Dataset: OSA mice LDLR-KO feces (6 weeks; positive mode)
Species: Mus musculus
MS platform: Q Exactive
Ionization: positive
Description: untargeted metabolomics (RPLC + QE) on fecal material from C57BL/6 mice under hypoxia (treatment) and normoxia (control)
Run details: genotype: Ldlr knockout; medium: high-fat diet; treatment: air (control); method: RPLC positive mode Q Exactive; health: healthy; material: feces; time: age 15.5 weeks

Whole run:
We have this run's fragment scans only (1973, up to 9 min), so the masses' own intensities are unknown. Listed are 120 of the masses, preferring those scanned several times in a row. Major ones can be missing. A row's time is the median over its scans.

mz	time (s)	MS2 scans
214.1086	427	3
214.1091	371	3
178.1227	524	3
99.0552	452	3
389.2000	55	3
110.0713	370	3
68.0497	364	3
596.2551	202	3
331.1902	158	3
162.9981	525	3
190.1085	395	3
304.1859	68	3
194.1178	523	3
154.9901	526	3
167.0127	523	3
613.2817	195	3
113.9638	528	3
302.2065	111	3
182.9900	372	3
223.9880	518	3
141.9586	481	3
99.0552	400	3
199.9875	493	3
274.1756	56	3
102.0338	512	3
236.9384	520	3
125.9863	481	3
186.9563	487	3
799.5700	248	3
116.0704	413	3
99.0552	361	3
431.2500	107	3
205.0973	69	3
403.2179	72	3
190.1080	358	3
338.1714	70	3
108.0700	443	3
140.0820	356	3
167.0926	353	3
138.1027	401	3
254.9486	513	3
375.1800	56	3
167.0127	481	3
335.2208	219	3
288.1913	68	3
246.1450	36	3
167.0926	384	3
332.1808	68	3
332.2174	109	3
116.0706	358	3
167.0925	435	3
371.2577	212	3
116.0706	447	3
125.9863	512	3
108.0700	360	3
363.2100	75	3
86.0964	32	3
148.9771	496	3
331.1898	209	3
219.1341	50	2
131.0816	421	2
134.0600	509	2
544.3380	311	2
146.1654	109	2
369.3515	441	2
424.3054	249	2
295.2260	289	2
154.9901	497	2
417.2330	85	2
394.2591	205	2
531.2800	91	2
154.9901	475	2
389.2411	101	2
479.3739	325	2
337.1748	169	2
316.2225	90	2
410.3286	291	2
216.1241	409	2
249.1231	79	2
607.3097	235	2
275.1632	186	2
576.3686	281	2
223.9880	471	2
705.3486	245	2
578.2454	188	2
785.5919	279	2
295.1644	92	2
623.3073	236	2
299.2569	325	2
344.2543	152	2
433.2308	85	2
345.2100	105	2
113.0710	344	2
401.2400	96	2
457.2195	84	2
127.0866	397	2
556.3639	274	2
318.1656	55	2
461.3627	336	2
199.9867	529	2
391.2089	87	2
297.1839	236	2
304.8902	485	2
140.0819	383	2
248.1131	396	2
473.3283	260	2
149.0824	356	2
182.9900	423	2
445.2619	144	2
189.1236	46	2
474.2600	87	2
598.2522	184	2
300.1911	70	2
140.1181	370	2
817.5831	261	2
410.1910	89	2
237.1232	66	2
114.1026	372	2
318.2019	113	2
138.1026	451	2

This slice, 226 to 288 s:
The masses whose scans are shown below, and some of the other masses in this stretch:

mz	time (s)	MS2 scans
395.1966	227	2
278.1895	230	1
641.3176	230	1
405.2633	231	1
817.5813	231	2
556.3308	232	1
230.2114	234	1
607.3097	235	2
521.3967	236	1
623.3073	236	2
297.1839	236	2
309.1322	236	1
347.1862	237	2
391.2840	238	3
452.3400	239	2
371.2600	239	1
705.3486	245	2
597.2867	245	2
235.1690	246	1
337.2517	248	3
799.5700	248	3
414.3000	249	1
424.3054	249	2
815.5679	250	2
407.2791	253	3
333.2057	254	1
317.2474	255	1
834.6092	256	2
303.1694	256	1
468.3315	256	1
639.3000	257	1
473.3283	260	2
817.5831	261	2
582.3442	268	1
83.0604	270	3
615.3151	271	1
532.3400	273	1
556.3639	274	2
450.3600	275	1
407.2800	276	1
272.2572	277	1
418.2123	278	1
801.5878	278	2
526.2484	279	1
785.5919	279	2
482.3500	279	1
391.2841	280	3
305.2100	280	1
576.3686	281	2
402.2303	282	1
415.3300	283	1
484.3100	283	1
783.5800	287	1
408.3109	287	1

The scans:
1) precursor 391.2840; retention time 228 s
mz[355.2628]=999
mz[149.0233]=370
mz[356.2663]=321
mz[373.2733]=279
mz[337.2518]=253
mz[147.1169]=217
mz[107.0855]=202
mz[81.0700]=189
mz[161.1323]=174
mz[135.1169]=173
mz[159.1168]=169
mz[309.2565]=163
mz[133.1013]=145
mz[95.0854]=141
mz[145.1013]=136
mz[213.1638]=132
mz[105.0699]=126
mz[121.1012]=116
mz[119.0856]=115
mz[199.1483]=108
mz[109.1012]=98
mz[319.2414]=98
Likely cholic acid, CC(CCC(=O)O)C1CCC2C3C(O)CC4CC(O)CCC4(C)C3CC(O)C12C or a close isomer (C24H40O5, [M+H-H2O]+). Estimated probability 0.74. Likely class: Steroids and steroid derivatives.
Chance of each structure: cholic acid, CC(CCC(=O)O)C1CCC2C3C(O)CC4CC(O)CCC4(C)C3CC(O)C12C as [M+H-H2O]+, p=35%; CC(CCC(=O)O)C1CCC2C3CCC4CC(O)CCC4(C)C34OC4CC12C as [M+H]+, p=4%; 3beta-Hydroxy-11-oxo-5beta-cholan-24-oic Acid, CC(CCC(=O)O)C1CCC2C3CCC4CC(O)CCC4(C)C3C(=O)CC12C as [M+H]+, p=4%; CC(CCC(=O)O)C1CCC2C3C(O)CC4CC(O)CCC4(C)C3C(O)CC12C as [M+H-H2O]+, p=4%; 3alpha,12alpha,15alpha-Trihydroxy-5beta-cholan-24-oic Acid, CC(CCC(=O)O)C1CC(O)C2C3CCC4CC(O)CCC4(C)C3CC(O)C12C as [M+H-H2O]+, p=4%; not listed, p=49%
Assigned peaks: m/z 373.2733 C24H37O3+ loss of H2O; m/z 355.2628 C24H35O2+ loss of 2 H2O; m/z 337.2518 C24H33O+ loss of 3 H2O; m/z 319.2414 C24H31+; m/z 309.2565 C23H33+; m/z 213.1638 C16H21+ loss of C8H18O4; m/z 199.1483 C15H19+ loss of C9H20O4; m/z 161.1323 C12H17+; m/z 159.1168 C12H15+; m/z 149.0233 C8H5O3+; m/z 147.1169 C11H15+; m/z 145.1013 C11H13+; m/z 135.1169 C10H15+; m/z 133.1013 C10H13+; m/z 121.1012 C9H13+; m/z 119.0856 C9H11+; m/z 109.1012 C8H13+; m/z 107.0855 C8H11+; m/z 105.0699 C8H9+; m/z 95.0854 C7H11+; m/z 81.0700 C6H9+

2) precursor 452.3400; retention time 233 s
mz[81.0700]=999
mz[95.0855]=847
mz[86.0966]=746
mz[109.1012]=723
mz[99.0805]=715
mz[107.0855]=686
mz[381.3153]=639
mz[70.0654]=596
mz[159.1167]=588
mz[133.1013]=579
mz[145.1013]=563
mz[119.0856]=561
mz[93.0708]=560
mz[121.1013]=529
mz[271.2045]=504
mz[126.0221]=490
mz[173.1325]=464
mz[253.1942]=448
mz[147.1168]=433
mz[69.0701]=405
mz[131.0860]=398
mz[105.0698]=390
By mass alone: 173.1325 C13H17+, 159.1167 C12H15+, 147.1168 C11H15+, 145.1013 C11H13+, 133.1013 C10H13+, 131.0860 C10H11+, 121.1013 C9H13+, 119.0856 C9H11+, 109.1012 C8H13+, 107.0855 C8H11+, 105.0698 C8H9+, 95.0855 C7H11+, 93.0708 C7H9+, 86.0966 C5H12N+, 81.0700 C6H9+, 70.0654 C4H8N+, 69.0701 C5H9+. No formula scored well. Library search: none.

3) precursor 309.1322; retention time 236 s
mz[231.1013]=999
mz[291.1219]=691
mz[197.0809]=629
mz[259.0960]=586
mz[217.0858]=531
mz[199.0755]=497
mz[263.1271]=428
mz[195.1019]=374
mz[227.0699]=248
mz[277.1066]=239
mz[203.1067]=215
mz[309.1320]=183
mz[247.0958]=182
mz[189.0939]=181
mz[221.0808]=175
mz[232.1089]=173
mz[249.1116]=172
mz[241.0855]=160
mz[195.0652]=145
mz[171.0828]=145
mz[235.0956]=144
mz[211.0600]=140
Ion C16H21O6+, likely [M+H]+ of C16H20O6; structure open. Estimated probability 0.95.
Assigned peaks: m/z 309.1320 C16H21O6+ (precursor); m/z 291.1219 C16H19O5+ loss of H2O; m/z 277.1066 C15H17O5+ loss of CH4O; m/z 263.1271 C15H19O4+ loss of CH2O2; m/z 259.0960 C15H15O4+; m/z 249.1116 C14H17O4+ loss of C2H4O2; m/z 247.0958 C14H15O4+ loss of C2H6O2; m/z 241.0855 C15H13O3+; m/z 235.0956 C13H15O4+ loss of C3H6O2; m/z 231.1013 C14H15O3+ loss of C2H6O3; m/z 227.0699 C14H11O3+; m/z 221.0808 C12H13O4+ loss of C4H8O2; m/z 217.0858 C13H13O3+ loss of C3H8O3; m/z 211.0600 C10H11O5+ loss of C6H10O; m/z 203.1067 C13H15O2+ loss of C3H6O4; m/z 199.0755 C13H11O2+; m/z 197.0809 C10H13O4+ loss of C6H8O2; m/z 195.1019 C11H15O3+ loss of C5H6O3; m/z 195.0652 C10H11O4+ loss of C6H10O2

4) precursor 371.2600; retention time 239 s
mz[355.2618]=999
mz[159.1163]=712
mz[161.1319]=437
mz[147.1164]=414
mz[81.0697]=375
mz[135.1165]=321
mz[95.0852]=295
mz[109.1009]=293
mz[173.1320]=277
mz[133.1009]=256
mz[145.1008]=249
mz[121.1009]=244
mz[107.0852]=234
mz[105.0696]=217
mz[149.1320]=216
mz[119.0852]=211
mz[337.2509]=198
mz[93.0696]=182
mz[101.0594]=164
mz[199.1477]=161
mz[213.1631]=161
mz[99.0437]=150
The ion is C24H35O3+. Estimated probability 0.96.
Chance of each structure for C24H38O5 [M+H-2H2O]+: CC(CCC(=O)O)C1CCC2C3C(O)C(=O)C4CC(O)CCC4(C)C3CCC12C, p=10%; not listed, p=90%
Assigned peaks: m/z 213.1631 C16H21+ loss of C8H14O3; m/z 199.1477 C15H19+ loss of C9H16O3; m/z 173.1320 C13H17+ loss of C11H18O3; m/z 161.1319 C12H17+; m/z 159.1163 C12H15+; m/z 149.1320 C11H17+; m/z 147.1164 C11H15+; m/z 145.1008 C11H13+; m/z 135.1165 C10H15+; m/z 133.1009 C10H13+; m/z 121.1009 C9H13+; m/z 119.0852 C9H11+; m/z 109.1009 C8H13+; m/z 107.0852 C8H11+; m/z 105.0696 C8H9+; m/z 101.0594 C5H9O2+; m/z 99.0437 C5H7O2+; m/z 95.0852 C7H11+; m/z 93.0696 C7H9+; m/z 81.0697 C6H9+

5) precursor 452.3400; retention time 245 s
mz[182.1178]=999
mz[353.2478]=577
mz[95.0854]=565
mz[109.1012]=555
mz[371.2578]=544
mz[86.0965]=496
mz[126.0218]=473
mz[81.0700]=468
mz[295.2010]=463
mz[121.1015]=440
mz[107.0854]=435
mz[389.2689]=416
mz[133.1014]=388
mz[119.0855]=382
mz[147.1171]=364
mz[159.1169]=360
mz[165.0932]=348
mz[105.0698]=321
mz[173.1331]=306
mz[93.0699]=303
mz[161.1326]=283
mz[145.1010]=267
Best ion formula, uncertain: C26H46NO5+. This scan alone may not settle the call. Estimated probability 0.84.
Assigned peaks: m/z 389.2689 C24H37O4+; m/z 371.2578 C24H35O3+; m/z 353.2478 C24H33O2+; m/z 182.1178 C10H16NO2+; m/z 173.1331 C13H17+; m/z 161.1326 C12H17+; m/z 159.1169 C12H15+; m/z 147.1171 C11H15+; m/z 145.1010 C11H13+; m/z 133.1014 C10H13+; m/z 121.1015 C9H13+; m/z 119.0855 C9H11+; m/z 109.1012 C8H13+; m/z 107.0854 C8H11+; m/z 105.0698 C8H9+; m/z 95.0854 C7H11+; m/z 93.0699 C7H9+; m/z 86.0965 C5H12N+; m/z 81.0700 C6H9+

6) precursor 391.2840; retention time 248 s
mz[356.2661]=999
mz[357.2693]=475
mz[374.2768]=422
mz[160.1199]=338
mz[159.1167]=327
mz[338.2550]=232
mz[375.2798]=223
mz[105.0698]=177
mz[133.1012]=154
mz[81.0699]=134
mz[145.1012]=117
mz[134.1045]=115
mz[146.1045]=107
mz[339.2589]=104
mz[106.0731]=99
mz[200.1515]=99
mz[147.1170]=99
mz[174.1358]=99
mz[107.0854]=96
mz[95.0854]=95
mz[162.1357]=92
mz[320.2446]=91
Best ion formula, uncertain: C24H39O4+. Some main peaks are unassigned, so the spectrum may be mixed.

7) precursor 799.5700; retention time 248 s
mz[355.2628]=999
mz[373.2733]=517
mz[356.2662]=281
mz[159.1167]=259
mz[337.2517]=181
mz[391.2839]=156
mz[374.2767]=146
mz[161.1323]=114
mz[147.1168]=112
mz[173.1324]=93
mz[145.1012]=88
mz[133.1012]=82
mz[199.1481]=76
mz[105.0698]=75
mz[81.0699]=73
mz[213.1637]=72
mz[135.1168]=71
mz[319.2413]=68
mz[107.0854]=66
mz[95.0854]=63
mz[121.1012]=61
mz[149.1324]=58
By mass alone: 173.1324 C13H17+, 161.1323 C12H17+, 159.1167 C12H15+, 149.1324 C11H17+, 147.1168 C11H15+, 145.1012 C11H13+, 135.1168 C10H15+, 133.1012 C10H13+, 121.1012 C9H13+, 107.0854 C8H11+, 105.0698 C8H9+, 95.0854 C7H11+, 81.0699 C6H9+. No formula scored well. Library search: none.

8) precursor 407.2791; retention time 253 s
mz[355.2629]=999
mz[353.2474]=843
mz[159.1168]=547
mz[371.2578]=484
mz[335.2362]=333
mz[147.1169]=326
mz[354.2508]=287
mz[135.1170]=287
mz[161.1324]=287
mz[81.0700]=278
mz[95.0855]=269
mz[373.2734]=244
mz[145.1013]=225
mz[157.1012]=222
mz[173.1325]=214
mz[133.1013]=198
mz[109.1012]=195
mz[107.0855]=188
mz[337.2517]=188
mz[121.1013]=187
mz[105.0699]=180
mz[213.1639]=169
The ion is C24H39O5+. Estimated probability 1.00. Likely class: Steroids and steroid derivatives.
Assigned peaks: m/z 371.2578 C24H35O3+ loss of 2 H2O; m/z 353.2474 C24H33O2+ loss of 3 H2O; m/z 335.2362 C24H31O+; m/z 213.1639 C16H21+ loss of C8H18O5; m/z 173.1325 C13H17+; m/z 161.1324 C12H17+; m/z 159.1168 C12H15+; m/z 157.1012 C12H13+; m/z 147.1169 C11H15+; m/z 145.1013 C11H13+; m/z 135.1170 C10H15+; m/z 133.1013 C10H13+; m/z 121.1013 C9H13+; m/z 109.1012 C8H13+; m/z 107.0855 C8H11+; m/z 105.0699 C8H9+; m/z 95.0855 C7H11+; m/z 81.0700 C6H9+

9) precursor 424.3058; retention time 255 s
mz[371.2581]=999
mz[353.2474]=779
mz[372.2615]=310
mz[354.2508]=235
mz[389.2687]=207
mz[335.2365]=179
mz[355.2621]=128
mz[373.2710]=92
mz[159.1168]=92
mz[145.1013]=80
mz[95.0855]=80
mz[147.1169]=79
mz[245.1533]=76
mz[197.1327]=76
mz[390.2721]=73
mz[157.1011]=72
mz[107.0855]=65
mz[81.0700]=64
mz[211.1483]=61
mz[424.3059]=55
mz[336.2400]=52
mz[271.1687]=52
Ion C24H42NO5+, likely [M+NH4]+ of C24H38O5; structure open. Estimated probability 0.91. Likely class: Steroids and steroid derivatives. This scan alone may not settle the call.
Chance of each structure for C24H38O5 [M+NH4]+: CC(CCC(=O)O)C1CCC2C3C(=O)C(O)C4CC(O)CCC4(C)C3CCC12C, p=17%; 3-alpha-7-beta-12-keto, CC(CCC(=O)O)C1CCC2C3C(O)CC4CC(O)CCC4(C)C3CC(=O)C12C, p=11%; CC(CCC(=O)O)C1CCC2C3C(O)CC4CC(O)CCC4(C)C3C(=O)CC12C, p=10%; CC(CCC(=O)O)C1CCC2C3OC(=O)CC4CC(O)CCC4(C)C3CCC12C, p=3%; 3alpha,12beta-Dihydroxy-11-oxo-5beta-cholan-24-oic Acid, CC(CCC(=O)O)C1CCC2C3CCC4CC(O)CCC4(C)C3C(=O)C(O)C12C, p=3%; not listed, p=56%
Assigned peaks: m/z 424.3059 C24H42NO5+ (precursor); m/z 389.2687 C24H37O4+ loss of H2O + NH3; m/z 371.2581 C24H35O3+ loss of 2 H2O + NH3; m/z 353.2474 C24H33O2+; m/z 335.2365 C24H31O+; m/z 211.1483 C16H19+; m/z 197.1327 C15H17+; m/z 159.1168 C12H15+; m/z 157.1011 C12H13+; m/z 147.1169 C11H15+; m/z 145.1013 C11H13+; m/z 107.0855 C8H11+; m/z 95.0855 C7H11+; m/z 81.0700 C6H9+

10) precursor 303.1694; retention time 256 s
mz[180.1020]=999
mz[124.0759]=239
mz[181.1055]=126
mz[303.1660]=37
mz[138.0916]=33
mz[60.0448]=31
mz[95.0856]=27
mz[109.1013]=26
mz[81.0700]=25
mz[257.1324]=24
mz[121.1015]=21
Best ion formula, uncertain: C17H23N2O3+. Estimated probability 0.53.
Assigned peaks: m/z 180.1020 C10H14NO2+ loss of C7H9NO; m/z 124.0759 C7H10NO+ loss of C10H13NO2

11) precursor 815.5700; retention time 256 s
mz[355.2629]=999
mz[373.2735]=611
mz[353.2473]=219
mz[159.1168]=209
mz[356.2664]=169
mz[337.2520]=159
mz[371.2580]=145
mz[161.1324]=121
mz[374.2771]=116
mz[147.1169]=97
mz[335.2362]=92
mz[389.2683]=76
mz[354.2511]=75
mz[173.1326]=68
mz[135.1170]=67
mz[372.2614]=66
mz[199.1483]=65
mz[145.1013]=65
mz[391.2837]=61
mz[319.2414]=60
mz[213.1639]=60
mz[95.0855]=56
By mass alone: 173.1326 C13H17+, 161.1324 C12H17+, 159.1168 C12H15+, 147.1169 C11H15+, 145.1013 C11H13+, 135.1170 C10H15+, 95.0855 C7H11+. No formula scored well. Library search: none.

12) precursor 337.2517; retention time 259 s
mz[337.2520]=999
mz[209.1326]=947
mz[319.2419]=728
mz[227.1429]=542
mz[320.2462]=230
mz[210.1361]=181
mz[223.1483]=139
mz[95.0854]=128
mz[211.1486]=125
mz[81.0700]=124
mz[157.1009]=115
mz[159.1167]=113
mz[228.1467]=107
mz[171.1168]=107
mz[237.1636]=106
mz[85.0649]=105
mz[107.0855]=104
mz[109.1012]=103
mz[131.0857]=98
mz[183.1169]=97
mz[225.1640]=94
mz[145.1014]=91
Best ion formula, uncertain: C24H33O+. Estimated probability 0.84.
Assigned peaks: m/z 337.2520 C24H33O+ (precursor); m/z 319.2419 C24H31+ loss of H2O; m/z 237.1636 C18H21+ loss of C6H12O; m/z 227.1429 C16H19O+ loss of C8H14; m/z 225.1640 C17H21+ loss of C7H12O; m/z 223.1483 C17H19+ loss of C7H14O; m/z 211.1486 C16H19+ loss of C8H14O; m/z 209.1326 C16H17+ loss of C8H16O; m/z 183.1169 C14H15+ loss of C10H18O; m/z 171.1168 C13H15+ loss of C11H18O; m/z 159.1167 C12H15+ loss of C12H18O; m/z 157.1009 C12H13+ loss of C12H20O; m/z 145.1014 C11H13+ loss of C13H20O; m/z 131.0857 C10H11+; m/z 109.1012 C8H13+; m/z 107.0855 C8H11+; m/z 95.0854 C7H11+; m/z 85.0649 C5H9O+; m/z 81.0700 C6H9+

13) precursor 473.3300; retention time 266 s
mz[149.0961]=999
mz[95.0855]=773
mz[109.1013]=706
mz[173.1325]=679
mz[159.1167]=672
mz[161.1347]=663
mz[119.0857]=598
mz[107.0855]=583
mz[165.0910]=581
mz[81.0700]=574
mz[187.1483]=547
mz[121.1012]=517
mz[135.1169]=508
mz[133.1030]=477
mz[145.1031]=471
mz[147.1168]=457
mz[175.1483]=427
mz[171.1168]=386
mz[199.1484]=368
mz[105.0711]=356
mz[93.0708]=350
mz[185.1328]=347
By mass alone: 173.1325 C13H17+, 171.1168 C13H15+, 159.1167 C12H15+, 147.1168 C11H15+, 135.1169 C10H15+, 121.1012 C9H13+, 119.0857 C9H11+, 109.1013 C8H13+, 107.0855 C8H11+, 105.0711 C8H9+, 95.0855 C7H11+, 93.0708 C7H9+, 81.0700 C6H9+. No formula scored well. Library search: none.

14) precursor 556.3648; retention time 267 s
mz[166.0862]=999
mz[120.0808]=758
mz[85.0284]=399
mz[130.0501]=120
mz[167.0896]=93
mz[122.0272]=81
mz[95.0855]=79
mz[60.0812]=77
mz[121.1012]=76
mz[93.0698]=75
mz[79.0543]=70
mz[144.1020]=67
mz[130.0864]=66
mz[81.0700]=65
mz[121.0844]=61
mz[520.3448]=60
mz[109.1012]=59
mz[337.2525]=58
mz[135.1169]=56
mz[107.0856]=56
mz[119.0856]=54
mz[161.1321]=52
Likely Phe-CA, CC(CCC(=O)NC(Cc1ccccc1)C(=O)O)C1CCC2C3C(O)CC4CC(O)CCC4(C)C3CC(O)C12C or a close isomer (C33H49NO6, [M+H]+). Estimated probability 0.84. Likely class: Steroids and steroid derivatives. This scan alone may not settle the call.
Assigned peaks: m/z 520.3448 C33H46NO4+ loss of 2 H2O; m/z 337.2525 C24H33O+; m/z 166.0862 C9H12NO2+; m/z 161.1321 C12H17+; m/z 144.1020 C7H14NO2+; m/z 135.1169 C10H15+; m/z 130.0864 C6H12NO2+; m/z 130.0501 C5H8NO3+; m/z 121.1012 C9H13+; m/z 120.0808 C8H10N+; m/z 119.0856 C9H11+; m/z 109.1012 C8H13+; m/z 107.0856 C8H11+; m/z 95.0855 C7H11+; m/z 93.0698 C7H9+; m/z 85.0284 C4H5O2+; m/z 81.0700 C6H9+; m/z 79.0543 C6H7+; m/z 60.0812 C3H10N+

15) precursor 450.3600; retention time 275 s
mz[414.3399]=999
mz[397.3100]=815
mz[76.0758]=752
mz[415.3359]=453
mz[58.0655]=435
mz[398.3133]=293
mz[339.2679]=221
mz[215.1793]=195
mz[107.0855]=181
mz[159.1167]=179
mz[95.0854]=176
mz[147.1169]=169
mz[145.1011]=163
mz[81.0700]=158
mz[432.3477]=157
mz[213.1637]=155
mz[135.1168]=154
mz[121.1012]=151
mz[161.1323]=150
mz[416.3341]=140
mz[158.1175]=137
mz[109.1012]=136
The ion is C27H48NO4+. Estimated probability 1.00.
Assigned peaks: m/z 432.3477 C27H46NO3+ loss of H2O; m/z 414.3399 C27H44NO2+ loss of 2 H2O; m/z 397.3100 C27H41O2+ loss of 2 H2O + NH3; m/z 339.2679 C24H35O+; m/z 215.1793 C16H23+; m/z 213.1637 C16H21+; m/z 161.1323 C12H17+; m/z 159.1167 C12H15+; m/z 158.1175 C8H16NO2+; m/z 147.1169 C11H15+; m/z 145.1011 C11H13+; m/z 135.1168 C10H15+; m/z 121.1012 C9H13+; m/z 109.1012 C8H13+; m/z 107.0855 C8H11+; m/z 95.0854 C7H11+; m/z 81.0700 C6H9+; m/z 76.0758 C3H10NO+; m/z 58.0655 C3H8N+

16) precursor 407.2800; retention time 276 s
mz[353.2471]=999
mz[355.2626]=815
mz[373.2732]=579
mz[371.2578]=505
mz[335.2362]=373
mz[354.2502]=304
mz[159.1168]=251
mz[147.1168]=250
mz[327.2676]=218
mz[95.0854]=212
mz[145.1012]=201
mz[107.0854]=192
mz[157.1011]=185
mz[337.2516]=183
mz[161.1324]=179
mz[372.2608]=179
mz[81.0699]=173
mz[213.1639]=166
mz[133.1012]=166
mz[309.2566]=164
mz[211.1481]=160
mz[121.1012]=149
Ion C24H39O5+, likely [M+H]+ of C24H38O5; structure open. Estimated probability 0.88.
Chance of each structure for C24H38O5 [M+H]+: 3-Dehydrocholic acid, CC(CCC(=O)O)C1CCC2C3C(O)CC4CC(=O)CCC4(C)C3CC(O)C12C, p=18%; 6alpha,7alpha-Dihydroxy-3-oxo-5beta-cholan-24-oic Acid, CC(CCC(=O)O)C1CCC2C3C(O)C(O)C4CC(=O)CCC4(C)C3CCC12C, p=8%; CC(CCC(=O)O)C1CCC2C3C(O)CC4CC(O)CCC4(C)C3C(=O)CC12C, p=4%; CC(CCC(=O)O)C1CC(=O)C2C3CCC4CC(O)CCC4(C)C3CC(O)C12C, p=3%; not listed, p=67%
Assigned peaks: m/z 371.2578 C24H35O3+ loss of 2 H2O; m/z 353.2471 C24H33O2+ loss of 3 H2O; m/z 335.2362 C24H31O+; m/z 327.2676 C23H35O+ loss of CH4O4; m/z 309.2566 C23H33+; m/z 213.1639 C16H21+ loss of C8H18O5; m/z 211.1481 C16H19+; m/z 161.1324 C12H17+; m/z 159.1168 C12H15+; m/z 157.1011 C12H13+; m/z 147.1168 C11H15+; m/z 145.1012 C11H13+; m/z 133.1012 C10H13+; m/z 121.1012 C9H13+; m/z 107.0854 C8H11+; m/z 95.0854 C7H11+; m/z 81.0699 C6H9+

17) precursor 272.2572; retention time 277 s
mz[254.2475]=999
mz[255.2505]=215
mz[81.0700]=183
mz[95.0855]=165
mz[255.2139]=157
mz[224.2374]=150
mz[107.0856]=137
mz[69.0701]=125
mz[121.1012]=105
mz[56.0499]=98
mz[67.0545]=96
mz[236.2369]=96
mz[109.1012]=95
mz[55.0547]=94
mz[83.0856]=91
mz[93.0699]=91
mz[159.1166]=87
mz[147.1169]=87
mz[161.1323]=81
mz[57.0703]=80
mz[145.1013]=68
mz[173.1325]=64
Best ion formula, uncertain: C16H34NO2+. Estimated probability 0.89.
Assigned peaks: m/z 254.2475 C16H32NO+ loss of H2O; m/z 236.2369 C16H30N+ loss of 2 H2O; m/z 224.2374 C15H30N+ loss of CH4O2; m/z 147.1169 C11H15+; m/z 121.1012 C9H13+; m/z 109.1012 C8H13+; m/z 107.0856 C8H11+; m/z 95.0855 C7H11+; m/z 93.0699 C7H9+; m/z 83.0856 C6H11+ loss of C10H23NO2; m/z 81.0700 C6H9+; m/z 69.0701 C5H9+; m/z 67.0545 C5H7+; m/z 57.0703 C4H9+; m/z 56.0499 C3H6N+; m/z 55.0547 C4H7+

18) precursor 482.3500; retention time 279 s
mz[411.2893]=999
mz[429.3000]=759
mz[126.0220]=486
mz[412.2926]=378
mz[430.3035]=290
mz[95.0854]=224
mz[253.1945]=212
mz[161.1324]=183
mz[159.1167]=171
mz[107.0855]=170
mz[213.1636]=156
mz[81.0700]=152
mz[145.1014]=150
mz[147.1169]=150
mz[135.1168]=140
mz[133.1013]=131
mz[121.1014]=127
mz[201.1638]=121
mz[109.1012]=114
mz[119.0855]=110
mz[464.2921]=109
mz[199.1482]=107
Ion C27H48NO6+, likely [M+NH4]+ of C27H44O6; structure open. Estimated probability 0.97. Likely class: Steroids and steroid derivatives.
Assigned peaks: m/z 429.3000 C27H41O4+ loss of 2 H2O + NH3; m/z 411.2893 C27H39O3+; m/z 253.1945 C19H25+; m/z 213.1636 C16H21+; m/z 201.1638 C15H21+; m/z 199.1482 C15H19+; m/z 161.1324 C12H17+; m/z 159.1167 C12H15+; m/z 147.1169 C11H15+; m/z 145.1014 C11H13+; m/z 135.1168 C10H15+; m/z 133.1013 C10H13+; m/z 121.1014 C9H13+; m/z 119.0855 C9H11+; m/z 109.1012 C8H13+; m/z 107.0855 C8H11+; m/z 95.0854 C7H11+; m/z 81.0700 C6H9+

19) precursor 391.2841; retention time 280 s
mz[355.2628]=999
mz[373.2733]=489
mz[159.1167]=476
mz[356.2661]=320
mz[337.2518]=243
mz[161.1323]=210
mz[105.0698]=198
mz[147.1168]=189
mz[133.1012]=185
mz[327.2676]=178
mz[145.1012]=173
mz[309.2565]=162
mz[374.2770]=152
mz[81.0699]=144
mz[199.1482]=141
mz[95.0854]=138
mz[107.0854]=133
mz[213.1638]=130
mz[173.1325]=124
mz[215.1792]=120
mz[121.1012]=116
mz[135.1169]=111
Likely cholic acid, CC(CCC(=O)O)C1CCC2C3C(O)CC4CC(O)CCC4(C)C3CC(O)C12C or a close isomer (C24H40O5, [M+H-H2O]+). Estimated probability 0.73. Likely class: Steroids and steroid derivatives.
Chance of each structure: cholic acid, CC(CCC(=O)O)C1CCC2C3C(O)CC4CC(O)CCC4(C)C3CC(O)C12C as [M+H-H2O]+, p=35%; CC(CCC(=O)O)C1CCC2C3CCC4CC(O)CCC4(C)C34OC4CC12C as [M+H]+, p=4%; 3beta-Hydroxy-11-oxo-5beta-cholan-24-oic Acid, CC(CCC(=O)O)C1CCC2C3CCC4CC(O)CCC4(C)C3C(=O)CC12C as [M+H]+, p=4%; CC(CCC(=O)O)C1CCC2C3C(O)CC4CC(O)CCC4(C)C3C(O)CC12C as [M+H-H2O]+, p=4%; 3alpha,12alpha,15alpha-Trihydroxy-5beta-cholan-24-oic Acid, CC(CCC(=O)O)C1CC(O)C2C3CCC4CC(O)CCC4(C)C3CC(O)C12C as [M+H-H2O]+, p=4%; not listed, p=49%
Assigned peaks: m/z 373.2733 C24H37O3+ loss of H2O; m/z 355.2628 C24H35O2+ loss of 2 H2O; m/z 337.2518 C24H33O+ loss of 3 H2O; m/z 327.2676 C23H35O+ loss of CH2O2 + H2O; m/z 309.2565 C23H33+; m/z 215.1792 C16H23+ loss of C8H16O4; m/z 213.1638 C16H21+ loss of C8H18O4; m/z 199.1482 C15H19+ loss of C9H20O4; m/z 173.1325 C13H17+; m/z 161.1323 C12H17+; m/z 159.1167 C12H15+; m/z 147.1168 C11H15+; m/z 145.1012 C11H13+; m/z 135.1169 C10H15+; m/z 133.1012 C10H13+; m/z 121.1012 C9H13+; m/z 107.0854 C8H11+; m/z 105.0698 C8H9+; m/z 95.0854 C7H11+; m/z 81.0699 C6H9+

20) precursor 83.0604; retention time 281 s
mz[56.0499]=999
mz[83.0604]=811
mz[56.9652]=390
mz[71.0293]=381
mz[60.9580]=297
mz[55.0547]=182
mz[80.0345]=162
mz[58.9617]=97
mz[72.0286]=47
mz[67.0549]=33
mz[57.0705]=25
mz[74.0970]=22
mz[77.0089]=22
The ion is C4H7N2+. This scan alone may not settle the call.

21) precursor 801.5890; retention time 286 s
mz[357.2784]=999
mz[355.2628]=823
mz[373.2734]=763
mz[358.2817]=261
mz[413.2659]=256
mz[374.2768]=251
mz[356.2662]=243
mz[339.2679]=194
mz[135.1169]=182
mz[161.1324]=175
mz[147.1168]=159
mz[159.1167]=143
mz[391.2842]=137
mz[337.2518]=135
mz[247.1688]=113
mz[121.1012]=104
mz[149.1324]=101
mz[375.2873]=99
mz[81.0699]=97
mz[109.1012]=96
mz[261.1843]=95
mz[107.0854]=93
By mass alone: 161.1324 C12H17+, 159.1167 C12H15+, 149.1324 C11H17+, 147.1168 C11H15+, 135.1169 C10H15+, 121.1012 C9H13+, 109.1012 C8H13+, 107.0854 C8H11+, 81.0699 C6H9+. No formula scored well. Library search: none.

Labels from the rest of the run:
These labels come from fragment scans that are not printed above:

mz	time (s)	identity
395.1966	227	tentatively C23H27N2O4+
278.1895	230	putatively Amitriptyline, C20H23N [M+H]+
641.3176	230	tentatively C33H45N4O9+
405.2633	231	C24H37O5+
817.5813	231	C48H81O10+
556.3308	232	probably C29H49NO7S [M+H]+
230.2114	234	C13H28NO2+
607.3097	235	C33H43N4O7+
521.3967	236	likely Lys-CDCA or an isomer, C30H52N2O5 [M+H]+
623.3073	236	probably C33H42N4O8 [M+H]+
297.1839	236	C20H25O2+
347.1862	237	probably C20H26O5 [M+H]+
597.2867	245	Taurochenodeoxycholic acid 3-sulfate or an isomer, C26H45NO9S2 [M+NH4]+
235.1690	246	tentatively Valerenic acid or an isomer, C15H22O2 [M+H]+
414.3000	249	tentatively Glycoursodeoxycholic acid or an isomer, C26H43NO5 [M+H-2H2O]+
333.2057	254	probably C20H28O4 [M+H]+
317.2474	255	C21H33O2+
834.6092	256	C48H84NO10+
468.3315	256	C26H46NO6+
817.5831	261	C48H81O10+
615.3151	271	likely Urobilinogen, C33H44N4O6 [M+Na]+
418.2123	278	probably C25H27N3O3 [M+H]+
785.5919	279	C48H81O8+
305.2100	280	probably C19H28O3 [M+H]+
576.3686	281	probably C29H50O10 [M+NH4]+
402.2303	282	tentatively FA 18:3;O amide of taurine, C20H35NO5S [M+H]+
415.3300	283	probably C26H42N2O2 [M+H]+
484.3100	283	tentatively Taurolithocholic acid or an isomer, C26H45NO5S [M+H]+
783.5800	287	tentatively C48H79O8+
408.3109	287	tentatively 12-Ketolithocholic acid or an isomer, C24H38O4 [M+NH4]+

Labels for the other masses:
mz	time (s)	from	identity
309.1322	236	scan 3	probably C16H20O6 [M+H]+
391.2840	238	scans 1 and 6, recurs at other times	likely cholic acid or an isomer, C24H40O5 [M+H-H2O]+ (perhaps background, or a peak's tail)
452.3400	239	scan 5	tentatively C26H46NO5+
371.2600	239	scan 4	C24H35O3+
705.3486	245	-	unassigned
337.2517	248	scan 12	tentatively C24H33O+
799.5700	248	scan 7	unassigned
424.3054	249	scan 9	probably C24H38O5 [M+NH4]+
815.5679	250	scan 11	unassigned
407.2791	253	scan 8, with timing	probably [M+H]+ of the molecule that gives 424.3054 (C24H38O5)
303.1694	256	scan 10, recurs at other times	tentatively C17H23N2O3+ (perhaps background, or a peak's tail)
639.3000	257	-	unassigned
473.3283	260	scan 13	unassigned
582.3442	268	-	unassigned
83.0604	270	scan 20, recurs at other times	probably C4H7N2+ (perhaps background, or a peak's tail)
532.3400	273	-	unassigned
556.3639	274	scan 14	likely Phe-CA or an isomer, C33H49NO6 [M+H]+
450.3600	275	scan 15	C27H48NO4+
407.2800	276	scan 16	probably C24H38O5 [M+H]+
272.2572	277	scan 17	tentatively C16H34NO2+
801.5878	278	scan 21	unassigned
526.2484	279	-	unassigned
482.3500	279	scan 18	probably C27H44O6 [M+NH4]+
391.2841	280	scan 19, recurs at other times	likely cholic acid or an isomer, C24H40O5 [M+H-H2O]+ (perhaps background, or a peak's tail)

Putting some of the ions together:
- At 249 s, 2 masses probably come from one molecule, C24H38O5: 424.3054 [M+NH4]+ and 407.2791 [M+H]+.